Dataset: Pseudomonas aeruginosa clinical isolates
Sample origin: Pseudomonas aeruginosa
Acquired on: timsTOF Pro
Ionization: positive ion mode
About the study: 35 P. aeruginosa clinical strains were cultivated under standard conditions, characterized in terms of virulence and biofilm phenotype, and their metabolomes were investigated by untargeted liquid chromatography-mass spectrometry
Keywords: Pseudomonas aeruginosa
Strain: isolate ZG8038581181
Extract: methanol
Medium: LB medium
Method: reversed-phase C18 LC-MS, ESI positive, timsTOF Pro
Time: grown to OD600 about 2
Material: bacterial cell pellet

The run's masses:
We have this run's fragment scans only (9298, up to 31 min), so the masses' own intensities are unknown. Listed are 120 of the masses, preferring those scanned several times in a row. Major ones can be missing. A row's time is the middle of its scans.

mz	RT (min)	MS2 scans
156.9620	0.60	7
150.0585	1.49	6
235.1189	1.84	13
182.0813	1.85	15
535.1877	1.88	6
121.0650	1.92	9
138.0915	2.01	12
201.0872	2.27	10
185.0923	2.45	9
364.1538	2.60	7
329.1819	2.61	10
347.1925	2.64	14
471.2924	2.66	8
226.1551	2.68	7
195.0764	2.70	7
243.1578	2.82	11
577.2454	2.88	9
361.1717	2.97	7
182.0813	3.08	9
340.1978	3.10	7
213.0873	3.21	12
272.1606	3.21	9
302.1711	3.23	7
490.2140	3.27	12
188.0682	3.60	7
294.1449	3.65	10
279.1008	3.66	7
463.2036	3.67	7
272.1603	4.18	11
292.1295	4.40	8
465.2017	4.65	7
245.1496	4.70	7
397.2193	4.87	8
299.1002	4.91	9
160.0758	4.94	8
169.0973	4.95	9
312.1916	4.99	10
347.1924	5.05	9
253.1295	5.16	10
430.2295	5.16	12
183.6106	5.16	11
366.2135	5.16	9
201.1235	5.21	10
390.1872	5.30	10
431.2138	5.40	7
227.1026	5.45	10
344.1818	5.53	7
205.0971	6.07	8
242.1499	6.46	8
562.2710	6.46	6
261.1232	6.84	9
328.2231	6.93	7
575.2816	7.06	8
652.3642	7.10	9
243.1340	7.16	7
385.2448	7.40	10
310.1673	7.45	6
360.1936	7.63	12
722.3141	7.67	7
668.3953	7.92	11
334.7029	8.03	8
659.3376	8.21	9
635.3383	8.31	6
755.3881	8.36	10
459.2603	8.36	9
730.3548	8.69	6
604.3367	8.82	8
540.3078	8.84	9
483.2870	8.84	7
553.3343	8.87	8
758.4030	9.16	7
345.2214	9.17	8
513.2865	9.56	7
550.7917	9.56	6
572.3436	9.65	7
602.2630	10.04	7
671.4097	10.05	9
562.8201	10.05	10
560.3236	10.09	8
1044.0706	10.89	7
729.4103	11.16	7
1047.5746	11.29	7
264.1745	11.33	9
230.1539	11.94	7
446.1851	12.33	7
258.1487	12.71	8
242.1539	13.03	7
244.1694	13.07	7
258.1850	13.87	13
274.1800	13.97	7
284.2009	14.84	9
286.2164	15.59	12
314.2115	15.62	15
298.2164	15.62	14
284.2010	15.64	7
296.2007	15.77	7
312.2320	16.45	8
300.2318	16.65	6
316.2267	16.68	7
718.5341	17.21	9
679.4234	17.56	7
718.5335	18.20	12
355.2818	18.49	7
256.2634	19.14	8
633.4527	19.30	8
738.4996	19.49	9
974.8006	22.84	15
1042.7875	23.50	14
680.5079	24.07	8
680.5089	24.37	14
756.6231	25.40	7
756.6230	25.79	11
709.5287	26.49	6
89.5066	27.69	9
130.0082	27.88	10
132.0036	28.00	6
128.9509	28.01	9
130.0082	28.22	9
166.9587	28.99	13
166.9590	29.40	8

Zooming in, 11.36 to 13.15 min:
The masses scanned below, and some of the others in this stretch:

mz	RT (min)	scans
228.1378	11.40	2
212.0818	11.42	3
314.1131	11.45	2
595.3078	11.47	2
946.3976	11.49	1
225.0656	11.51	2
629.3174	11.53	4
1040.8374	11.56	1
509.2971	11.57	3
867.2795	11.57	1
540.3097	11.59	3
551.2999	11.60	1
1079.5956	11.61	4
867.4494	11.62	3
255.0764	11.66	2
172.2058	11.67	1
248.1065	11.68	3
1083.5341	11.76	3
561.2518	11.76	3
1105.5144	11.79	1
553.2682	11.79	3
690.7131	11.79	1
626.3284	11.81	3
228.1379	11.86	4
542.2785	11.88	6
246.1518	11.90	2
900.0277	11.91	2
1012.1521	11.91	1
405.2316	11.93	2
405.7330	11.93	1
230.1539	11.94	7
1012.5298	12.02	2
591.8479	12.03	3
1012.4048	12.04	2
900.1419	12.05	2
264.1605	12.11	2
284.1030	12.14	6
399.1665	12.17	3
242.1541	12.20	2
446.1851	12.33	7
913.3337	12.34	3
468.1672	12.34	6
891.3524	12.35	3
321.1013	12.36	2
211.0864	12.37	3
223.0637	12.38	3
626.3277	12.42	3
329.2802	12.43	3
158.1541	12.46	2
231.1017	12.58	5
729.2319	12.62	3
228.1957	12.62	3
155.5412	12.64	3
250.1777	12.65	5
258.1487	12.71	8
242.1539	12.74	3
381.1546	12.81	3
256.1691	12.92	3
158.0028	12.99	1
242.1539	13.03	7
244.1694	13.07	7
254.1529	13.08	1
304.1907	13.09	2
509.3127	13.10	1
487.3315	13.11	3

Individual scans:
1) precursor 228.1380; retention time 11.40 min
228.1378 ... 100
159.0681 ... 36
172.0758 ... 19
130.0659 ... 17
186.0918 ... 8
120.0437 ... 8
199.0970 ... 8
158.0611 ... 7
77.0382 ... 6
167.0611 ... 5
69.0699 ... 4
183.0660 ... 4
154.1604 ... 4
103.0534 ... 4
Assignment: Fragment formulas: 172.0758 C11H10NO+, 130.0659 C9H8N+. Composition C15H18NO+; not identified further. Estimated probability 0.99.
Structure candidates for C15H17NO [M+H]+, most likely first:
2-[(E)-3-methylpent-2-enyl]-1H-quinolin-4-one, CCC(C)=CCc1cc(=O)c2ccccc2[nH]1, p=14%
2,2-dimethyl-1,3,4,10-tetrahydroacridin-9-one, CC1(C)CCc2[nH]c3ccccc3c(=O)c2C1, p=11%
3,3-dimethyl-1,2,4,10-tetrahydroacridin-9-one, CC1(C)CCc2c([nH]c3ccccc3c2=O)C1, p=7%
something else, p=68%

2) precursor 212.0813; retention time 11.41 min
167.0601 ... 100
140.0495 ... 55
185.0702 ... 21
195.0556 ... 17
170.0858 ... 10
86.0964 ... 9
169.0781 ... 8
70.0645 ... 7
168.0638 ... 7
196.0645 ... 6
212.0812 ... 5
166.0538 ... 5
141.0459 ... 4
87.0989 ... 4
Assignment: Neutral losses: NH3 to 195.0556, HCN to 185.0702, CH3NO to 167.0601. Likely formula C12H9N3O ([M+H]+, ion C12H10N3O+). A better scan would help confirm this. Estimated probability 0.81.

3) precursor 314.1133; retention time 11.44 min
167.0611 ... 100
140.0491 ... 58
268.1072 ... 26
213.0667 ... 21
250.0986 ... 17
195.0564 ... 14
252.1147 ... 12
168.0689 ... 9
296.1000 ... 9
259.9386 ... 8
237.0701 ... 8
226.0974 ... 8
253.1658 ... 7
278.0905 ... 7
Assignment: Fragment formulas: 268.1072 C15H14N3O2+, 250.0986 C15H12N3O+, 213.0667 C12H9N2O2+, 195.0564 C12H7N2O+, 167.0611 C11H7N2+, 140.0491 C10H6N+. Likely formula C16H15N3O4 ([M+H]+, ion C16H16N3O4+). Estimated probability 0.95.
Structure candidates for C16H15N3O4 [M+H]+, most likely first:
CC(O)C(NC(=O)c1cc2c(cn1)[nH]c1ccccc12)C(=O)O, p=52%
something else, p=48%

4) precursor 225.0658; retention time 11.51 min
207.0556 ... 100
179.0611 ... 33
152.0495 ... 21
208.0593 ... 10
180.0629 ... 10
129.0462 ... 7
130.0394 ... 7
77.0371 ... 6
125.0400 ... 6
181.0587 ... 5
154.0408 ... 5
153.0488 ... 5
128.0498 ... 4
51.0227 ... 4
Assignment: Neutral losses: H2O to 207.0556, CH2O2 to 179.0611. Fragment formulas: 207.0556 C13H7N2O+, 179.0611 C12H7N2+, 152.0495 C11H6N+, 128.0498 C9H6N+. Likely phenazine-1-carboxylic acid, O=C(O)c1cccc2nc3ccccc3nc12 (C13H8N2O2, [M+H]+). Estimated probability 0.87.
Structure candidates for C13H8N2O2 [M+H]+, most likely first:
phenazine-1-carboxylic acid, O=C(O)c1cccc2nc3ccccc3nc12, p=87%
something else, p=13%

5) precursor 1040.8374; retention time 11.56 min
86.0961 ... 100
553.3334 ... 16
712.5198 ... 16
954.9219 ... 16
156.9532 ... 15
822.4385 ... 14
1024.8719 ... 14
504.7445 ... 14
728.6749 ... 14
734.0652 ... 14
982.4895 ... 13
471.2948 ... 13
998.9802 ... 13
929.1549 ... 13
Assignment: Low-mass fragments fit 86.0961 C5H12N+. Possible markers: 86.0961 (leucine or isoleucine immonium). No formula scored well. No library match.

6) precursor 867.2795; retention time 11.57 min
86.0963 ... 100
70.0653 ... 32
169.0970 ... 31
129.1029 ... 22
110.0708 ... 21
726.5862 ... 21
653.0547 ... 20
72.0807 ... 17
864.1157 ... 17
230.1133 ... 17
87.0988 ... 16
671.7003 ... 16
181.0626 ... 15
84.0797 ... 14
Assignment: Low-mass fragments fit 129.1029 C6H13N2O+, 110.0708 C5H8N3+, 86.0963 C5H12N+, 72.0807 C4H10N+, 70.0653 C4H8N+. Possible markers: 110.0708 (histidine immonium), 86.0963 (leucine or isoleucine immonium), 70.0653 (proline immonium). No formula scored well. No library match.

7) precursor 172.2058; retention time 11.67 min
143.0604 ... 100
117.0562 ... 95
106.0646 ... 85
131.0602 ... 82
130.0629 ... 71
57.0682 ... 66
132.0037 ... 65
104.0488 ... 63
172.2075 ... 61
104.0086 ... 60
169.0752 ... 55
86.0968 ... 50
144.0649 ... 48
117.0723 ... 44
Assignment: Likely formula C11H25N ([M+H]+, ion C11H26N+). Much of the strong signal is not assigned to this ion.

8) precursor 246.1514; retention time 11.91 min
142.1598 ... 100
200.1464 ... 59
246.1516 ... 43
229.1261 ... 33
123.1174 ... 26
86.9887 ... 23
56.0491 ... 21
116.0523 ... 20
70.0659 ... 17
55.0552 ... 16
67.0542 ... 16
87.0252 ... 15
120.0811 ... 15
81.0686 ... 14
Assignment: Assigned product ions: 229.1261 C12H21O2S+, 200.1464 C11H22NS+, 142.1598 C9H20N+, 123.1174 C9H15+. Composition C12H24NO2S+; not identified further. Estimated probability 0.92.

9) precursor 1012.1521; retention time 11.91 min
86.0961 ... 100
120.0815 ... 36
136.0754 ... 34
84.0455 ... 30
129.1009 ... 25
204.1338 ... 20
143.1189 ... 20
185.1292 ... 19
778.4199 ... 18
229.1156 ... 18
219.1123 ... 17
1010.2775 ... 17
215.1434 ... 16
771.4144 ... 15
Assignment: Low-mass fragments fit 120.0815 C8H10N+, 86.0961 C5H12N+. Possible markers: 120.0815 (phenylalanine immonium). No formula scored well. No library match.

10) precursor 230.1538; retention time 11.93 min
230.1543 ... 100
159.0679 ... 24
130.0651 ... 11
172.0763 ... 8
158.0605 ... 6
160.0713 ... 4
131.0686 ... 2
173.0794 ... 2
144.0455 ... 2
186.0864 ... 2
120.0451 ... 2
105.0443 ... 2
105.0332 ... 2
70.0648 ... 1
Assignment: Assigned ions: 172.0763 C11H10NO+, 158.0605 C10H8NO+, 130.0651 C9H8N+. Likely formula C15H19NO ([M+H]+, ion C15H20NO+). Estimated probability 0.97. Likely class: Quinolines and derivatives.
Structure candidates for C15H19NO [M+H]+, most likely first:
2-hexyl-1H-quinolin-4-one, CCCCCCc1cc(=O)c2ccccc2[nH]1 (in silico), p=19%
2-(2,3-dimethylbutyl)quinoline-4-one, CC(C)C(C)Cc1cc(=O)c2ccccc2[nH]1, p=5%
2-(4-methylpentan-2-yl)-1H-quinolin-4-one, CC(C)CC(C)c1cc(=O)c2ccccc2[nH]1, p=4%
something else, p=72%

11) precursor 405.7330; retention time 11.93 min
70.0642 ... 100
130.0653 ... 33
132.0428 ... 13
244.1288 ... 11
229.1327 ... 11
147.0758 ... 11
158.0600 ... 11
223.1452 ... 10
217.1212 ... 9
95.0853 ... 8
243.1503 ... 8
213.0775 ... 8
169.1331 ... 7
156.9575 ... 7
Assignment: Low-mass fragments fit 130.0653 C9H8N+, 95.0853 C7H11+. Possible markers: 130.0653 (indole methylene). No formula scored well. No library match.

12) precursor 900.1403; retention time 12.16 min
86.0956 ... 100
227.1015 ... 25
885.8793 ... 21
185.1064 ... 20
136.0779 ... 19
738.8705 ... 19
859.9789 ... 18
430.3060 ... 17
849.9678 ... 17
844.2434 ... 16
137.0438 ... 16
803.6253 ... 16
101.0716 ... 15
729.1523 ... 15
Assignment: Low-mass fragments fit 101.0716 C4H9N2O+. No formula scored well. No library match.

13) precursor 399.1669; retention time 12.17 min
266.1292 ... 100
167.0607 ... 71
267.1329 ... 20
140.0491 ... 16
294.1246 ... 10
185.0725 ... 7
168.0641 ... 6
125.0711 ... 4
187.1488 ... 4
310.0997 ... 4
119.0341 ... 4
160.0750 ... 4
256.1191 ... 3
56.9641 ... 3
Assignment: Fragment formulas: 294.1246 C17H16N3O2+, 266.1292 C16H16N3O+, 167.0607 C11H7N2+, 140.0491 C10H6N+. Likely formula C20H22N4O5 ([M+H]+, ion C20H23N4O5+). Estimated probability 0.94.
Structure candidates for C20H22N4O5 [M+H]+, most likely first:
CC(C)C(NC(=O)c1cc2c(cn1)[nH]c1ccccc12)C(=O)NC(CO)C(=O)O (in silico), p=21%
something else, p=79%

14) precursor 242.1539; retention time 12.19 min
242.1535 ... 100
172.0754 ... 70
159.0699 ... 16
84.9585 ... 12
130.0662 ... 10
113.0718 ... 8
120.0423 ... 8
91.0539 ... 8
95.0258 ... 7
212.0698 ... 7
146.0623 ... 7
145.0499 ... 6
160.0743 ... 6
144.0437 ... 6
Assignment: Peaks explained: 172.0754 C11H10NO+, 144.0437 C9H6NO+, 130.0662 C9H8N+, 91.0539 C7H7+. Composition C16H20NO+; not identified further. Estimated probability 0.98. Likely class: Quinolines and derivatives.

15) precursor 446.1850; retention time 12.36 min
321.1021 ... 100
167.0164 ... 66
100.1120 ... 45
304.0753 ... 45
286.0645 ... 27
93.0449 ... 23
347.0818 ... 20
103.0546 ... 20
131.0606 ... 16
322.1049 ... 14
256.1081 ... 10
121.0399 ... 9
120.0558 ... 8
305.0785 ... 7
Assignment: Fragments: 321.1021 C14H17N4O3S+, 167.0164 C8H7O2S+, 100.1120 C6H14N+. Likely formula C21H27N5O4S ([M+H]+, ion C21H28N5O4S+). Estimated probability 1.00.

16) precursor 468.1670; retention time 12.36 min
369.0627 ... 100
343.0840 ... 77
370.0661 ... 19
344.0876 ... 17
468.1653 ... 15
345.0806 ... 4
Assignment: Appears at about the same time as scan 15, and together they fit one molecule, C21H27N5O4S, as [M+H]+ there and [M+Na]+ here. The ion is then C21H27N5NaO4S+.

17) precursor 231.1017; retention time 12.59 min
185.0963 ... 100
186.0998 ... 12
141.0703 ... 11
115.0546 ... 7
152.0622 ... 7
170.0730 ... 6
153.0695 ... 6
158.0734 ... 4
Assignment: Assigned product ions: 185.0963 C13H13O+, 141.0703 C11H9+. Likely formula C14H14O3 ([M+H]+, ion C14H15O3+). Estimated probability 1.00. Likely class: Naphthalenes.

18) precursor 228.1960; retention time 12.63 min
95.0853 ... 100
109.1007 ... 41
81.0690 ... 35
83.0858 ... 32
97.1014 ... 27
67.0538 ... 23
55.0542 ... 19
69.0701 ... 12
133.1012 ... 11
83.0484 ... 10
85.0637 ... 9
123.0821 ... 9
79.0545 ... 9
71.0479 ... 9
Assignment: Assigned product ions: 109.1007 C8H13+, 95.0853 C7H11+, 81.0690 C6H9+. Composition C13H26NO2+; not identified further. Estimated probability 1.00.

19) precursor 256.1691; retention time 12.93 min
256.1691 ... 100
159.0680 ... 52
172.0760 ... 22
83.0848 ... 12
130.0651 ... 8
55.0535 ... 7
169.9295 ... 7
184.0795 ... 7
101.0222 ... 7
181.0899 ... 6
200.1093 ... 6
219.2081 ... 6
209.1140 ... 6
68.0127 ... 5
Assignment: Composition C17H22NO+; not identified further. Estimated probability 0.98. Likely class: Quinolines and derivatives.

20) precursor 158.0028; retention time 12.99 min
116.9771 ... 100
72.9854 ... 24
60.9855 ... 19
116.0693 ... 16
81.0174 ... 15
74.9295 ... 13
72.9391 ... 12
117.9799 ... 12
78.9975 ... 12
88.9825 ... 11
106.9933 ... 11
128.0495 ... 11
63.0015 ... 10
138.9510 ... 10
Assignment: No formula scored well. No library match.

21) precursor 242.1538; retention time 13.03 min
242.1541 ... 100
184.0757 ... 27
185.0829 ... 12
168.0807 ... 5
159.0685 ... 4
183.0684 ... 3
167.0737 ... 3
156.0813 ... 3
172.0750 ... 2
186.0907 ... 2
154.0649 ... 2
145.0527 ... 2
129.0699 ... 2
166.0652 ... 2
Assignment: Fragments: 184.0757 C12H10NO+, 168.0807 C12H10N+. Precursor ion composition C16H20NO+; no structure assigned.

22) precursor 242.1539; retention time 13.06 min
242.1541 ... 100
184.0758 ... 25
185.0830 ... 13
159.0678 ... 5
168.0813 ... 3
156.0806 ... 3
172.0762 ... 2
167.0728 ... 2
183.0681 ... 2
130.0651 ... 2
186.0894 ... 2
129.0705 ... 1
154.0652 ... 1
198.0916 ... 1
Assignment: Level 4: C16H20NO+.

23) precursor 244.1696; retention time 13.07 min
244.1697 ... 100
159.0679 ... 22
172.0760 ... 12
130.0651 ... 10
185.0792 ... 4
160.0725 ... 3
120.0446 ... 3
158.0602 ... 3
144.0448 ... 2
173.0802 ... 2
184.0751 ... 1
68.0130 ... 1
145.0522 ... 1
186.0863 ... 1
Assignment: Assigned product ions: 172.0760 C11H10NO+, 158.0602 C10H8NO+, 144.0448 C9H6NO+, 130.0651 C9H8N+, 120.0446 C7H6NO+, 68.0130 C3H2NO+. [M+H]+ of C16H21NO: HHQ, CCCCCCCc1cc(=O)c2ccccc2[nH]1. Estimated probability 0.95. Likely class: Quinolines and derivatives.
Structure candidates for C16H21NO [M+H]+, most likely first:
HHQ, CCCCCCCc1cc(=O)c2ccccc2[nH]1, p=95%
something else, p=5%

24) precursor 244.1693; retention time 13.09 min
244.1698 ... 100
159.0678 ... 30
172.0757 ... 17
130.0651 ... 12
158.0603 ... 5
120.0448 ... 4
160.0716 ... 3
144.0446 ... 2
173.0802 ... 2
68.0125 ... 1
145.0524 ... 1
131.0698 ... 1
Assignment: Assigned product ions: 172.0757 C11H10NO+, 158.0603 C10H8NO+, 144.0446 C9H6NO+, 130.0651 C9H8N+, 120.0448 C7H6NO+, 68.0125 C3H2NO+. Level 2: HHQ | C16H21NO | [M+H]+ | CCCCCCCc1cc(=O)c2ccccc2[nH]1 Regioisomers cannot be ruled out by MS2. Belongs to Organoheterocyclic compounds > Quinolines and derivatives.

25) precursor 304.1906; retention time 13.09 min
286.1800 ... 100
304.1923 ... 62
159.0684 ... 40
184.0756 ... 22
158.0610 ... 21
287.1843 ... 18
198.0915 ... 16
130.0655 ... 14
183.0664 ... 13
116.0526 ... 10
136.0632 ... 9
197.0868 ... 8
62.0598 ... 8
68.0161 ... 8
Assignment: Assigned product ions: 286.1800 C18H24NO2+, 158.0610 C10H8NO+, 130.0655 C9H8N+, 62.0598 C2H8NO+. Composition C18H26NO3+; not identified further. Estimated probability 0.95.

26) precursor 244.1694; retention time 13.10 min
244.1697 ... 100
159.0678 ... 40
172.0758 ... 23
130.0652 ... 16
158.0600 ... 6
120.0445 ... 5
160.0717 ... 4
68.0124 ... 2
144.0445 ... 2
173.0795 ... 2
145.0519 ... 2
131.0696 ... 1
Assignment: Fragment formulas: 172.0758 C11H10NO+, 158.0600 C10H8NO+, 144.0445 C9H6NO+, 130.0652 C9H8N+, 120.0445 C7H6NO+, 68.0124 C3H2NO+. [M+H]+, C16H21NO, CCCCCCCc1cc(=O)c2ccccc2[nH]1, HHQ [level 2] Regioisomers cannot be ruled out by MS2.

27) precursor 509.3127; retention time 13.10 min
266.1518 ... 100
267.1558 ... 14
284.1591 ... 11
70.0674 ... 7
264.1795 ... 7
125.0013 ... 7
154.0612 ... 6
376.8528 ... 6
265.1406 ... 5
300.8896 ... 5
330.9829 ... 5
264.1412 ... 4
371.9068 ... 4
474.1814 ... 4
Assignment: Comes out with scan 23, and the two masses fit one molecule, C16H21NO, as [M+H]+ there and [2M+Na]+ here. The ion is then C32H42N2NaO2+.

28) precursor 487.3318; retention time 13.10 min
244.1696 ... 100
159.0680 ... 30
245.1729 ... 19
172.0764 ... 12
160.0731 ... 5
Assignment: Appears at about the same time as scan 23, and the two masses fit one molecule, C16H21NO, as [M+H]+ there and [2M+H]+ here. That would make the ion C32H43N2O2+.

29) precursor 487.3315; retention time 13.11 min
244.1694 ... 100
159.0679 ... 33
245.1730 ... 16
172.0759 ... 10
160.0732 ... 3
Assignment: Appears at about the same time as scan 23, and together they fit one molecule, C16H21NO, as [M+H]+ there and [2M+H]+ here. So this ion is probably C32H43N2O2+.

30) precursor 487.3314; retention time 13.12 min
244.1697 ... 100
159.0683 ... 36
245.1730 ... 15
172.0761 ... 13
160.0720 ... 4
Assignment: Comes out with scan 23, and the two masses fit one molecule, C16H21NO, as [M+H]+ there and [2M+H]+ here. The ion is then C32H43N2O2+.

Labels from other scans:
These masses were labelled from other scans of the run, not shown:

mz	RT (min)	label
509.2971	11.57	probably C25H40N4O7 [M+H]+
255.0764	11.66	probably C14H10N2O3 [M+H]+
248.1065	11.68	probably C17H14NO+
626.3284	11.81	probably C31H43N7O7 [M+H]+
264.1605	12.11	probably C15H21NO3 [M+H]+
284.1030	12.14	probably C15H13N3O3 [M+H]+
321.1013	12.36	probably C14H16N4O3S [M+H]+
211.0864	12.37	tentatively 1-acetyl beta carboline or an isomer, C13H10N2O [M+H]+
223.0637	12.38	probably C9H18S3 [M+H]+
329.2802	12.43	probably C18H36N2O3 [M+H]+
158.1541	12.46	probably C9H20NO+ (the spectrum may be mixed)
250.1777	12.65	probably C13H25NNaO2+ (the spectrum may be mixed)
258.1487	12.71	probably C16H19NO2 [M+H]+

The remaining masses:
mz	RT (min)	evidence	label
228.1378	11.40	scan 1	C15H18NO+
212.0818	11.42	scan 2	probably C12H9N3O [M+H]+
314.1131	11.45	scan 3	probably C16H15N3O4 [M+H]+
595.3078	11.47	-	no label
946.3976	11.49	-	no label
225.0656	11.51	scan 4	likely phenazine-1-carboxylic acid, C13H8N2O2 [M+H]+
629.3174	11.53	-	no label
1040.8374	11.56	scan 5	no label
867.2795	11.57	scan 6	no label
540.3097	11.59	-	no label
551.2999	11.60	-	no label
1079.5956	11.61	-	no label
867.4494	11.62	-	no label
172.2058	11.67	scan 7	probably C11H25N [M+H]+ (the spectrum may be mixed)
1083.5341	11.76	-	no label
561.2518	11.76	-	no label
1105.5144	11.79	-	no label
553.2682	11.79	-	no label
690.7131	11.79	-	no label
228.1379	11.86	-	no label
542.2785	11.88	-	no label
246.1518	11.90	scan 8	C12H24NO2S+
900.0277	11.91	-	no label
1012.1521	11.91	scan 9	no label
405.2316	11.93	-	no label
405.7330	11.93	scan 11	no label
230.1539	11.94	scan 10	probably C15H19NO [M+H]+
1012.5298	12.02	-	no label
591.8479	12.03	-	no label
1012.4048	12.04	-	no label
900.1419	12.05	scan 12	no label
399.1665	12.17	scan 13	probably C20H22N4O5 [M+H]+
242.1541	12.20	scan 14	C16H20NO+
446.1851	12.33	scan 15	probably C21H27N5O4S [M+H]+
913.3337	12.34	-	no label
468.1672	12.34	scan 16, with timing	probably [M+Na]+ of the molecule that gives 446.1851 (C21H27N5O4S)
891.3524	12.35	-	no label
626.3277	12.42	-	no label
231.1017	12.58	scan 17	probably C14H14O3 [M+H]+
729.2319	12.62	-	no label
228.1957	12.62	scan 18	C13H26NO2+
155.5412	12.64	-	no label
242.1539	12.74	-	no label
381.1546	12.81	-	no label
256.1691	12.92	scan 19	C17H22NO+
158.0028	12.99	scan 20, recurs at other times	no label (perhaps background, or a peak's tail)
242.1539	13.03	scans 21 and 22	C16H20NO+
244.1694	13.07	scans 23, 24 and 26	HHQ, C16H21NO [M+H]+
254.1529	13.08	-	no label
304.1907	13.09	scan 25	C18H26NO3+
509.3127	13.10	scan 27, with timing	probably [2M+Na]+ of the molecule that gives 244.1694 (HHQ)
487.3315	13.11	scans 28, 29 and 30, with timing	probably [2M+H]+ of the molecule that gives 244.1694 (HHQ)

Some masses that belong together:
- At 12.33 min, 2 masses probably come from one molecule, C21H27N5O4S: 446.1851 [M+H]+ and 468.1672 [M+Na]+.
- At 13.07 min, 3 masses probably come from one molecule, HHQ (C16H21NO): 244.1694 [M+H]+, 487.3315 [2M+H]+ and 509.3127 [2M+Na]+.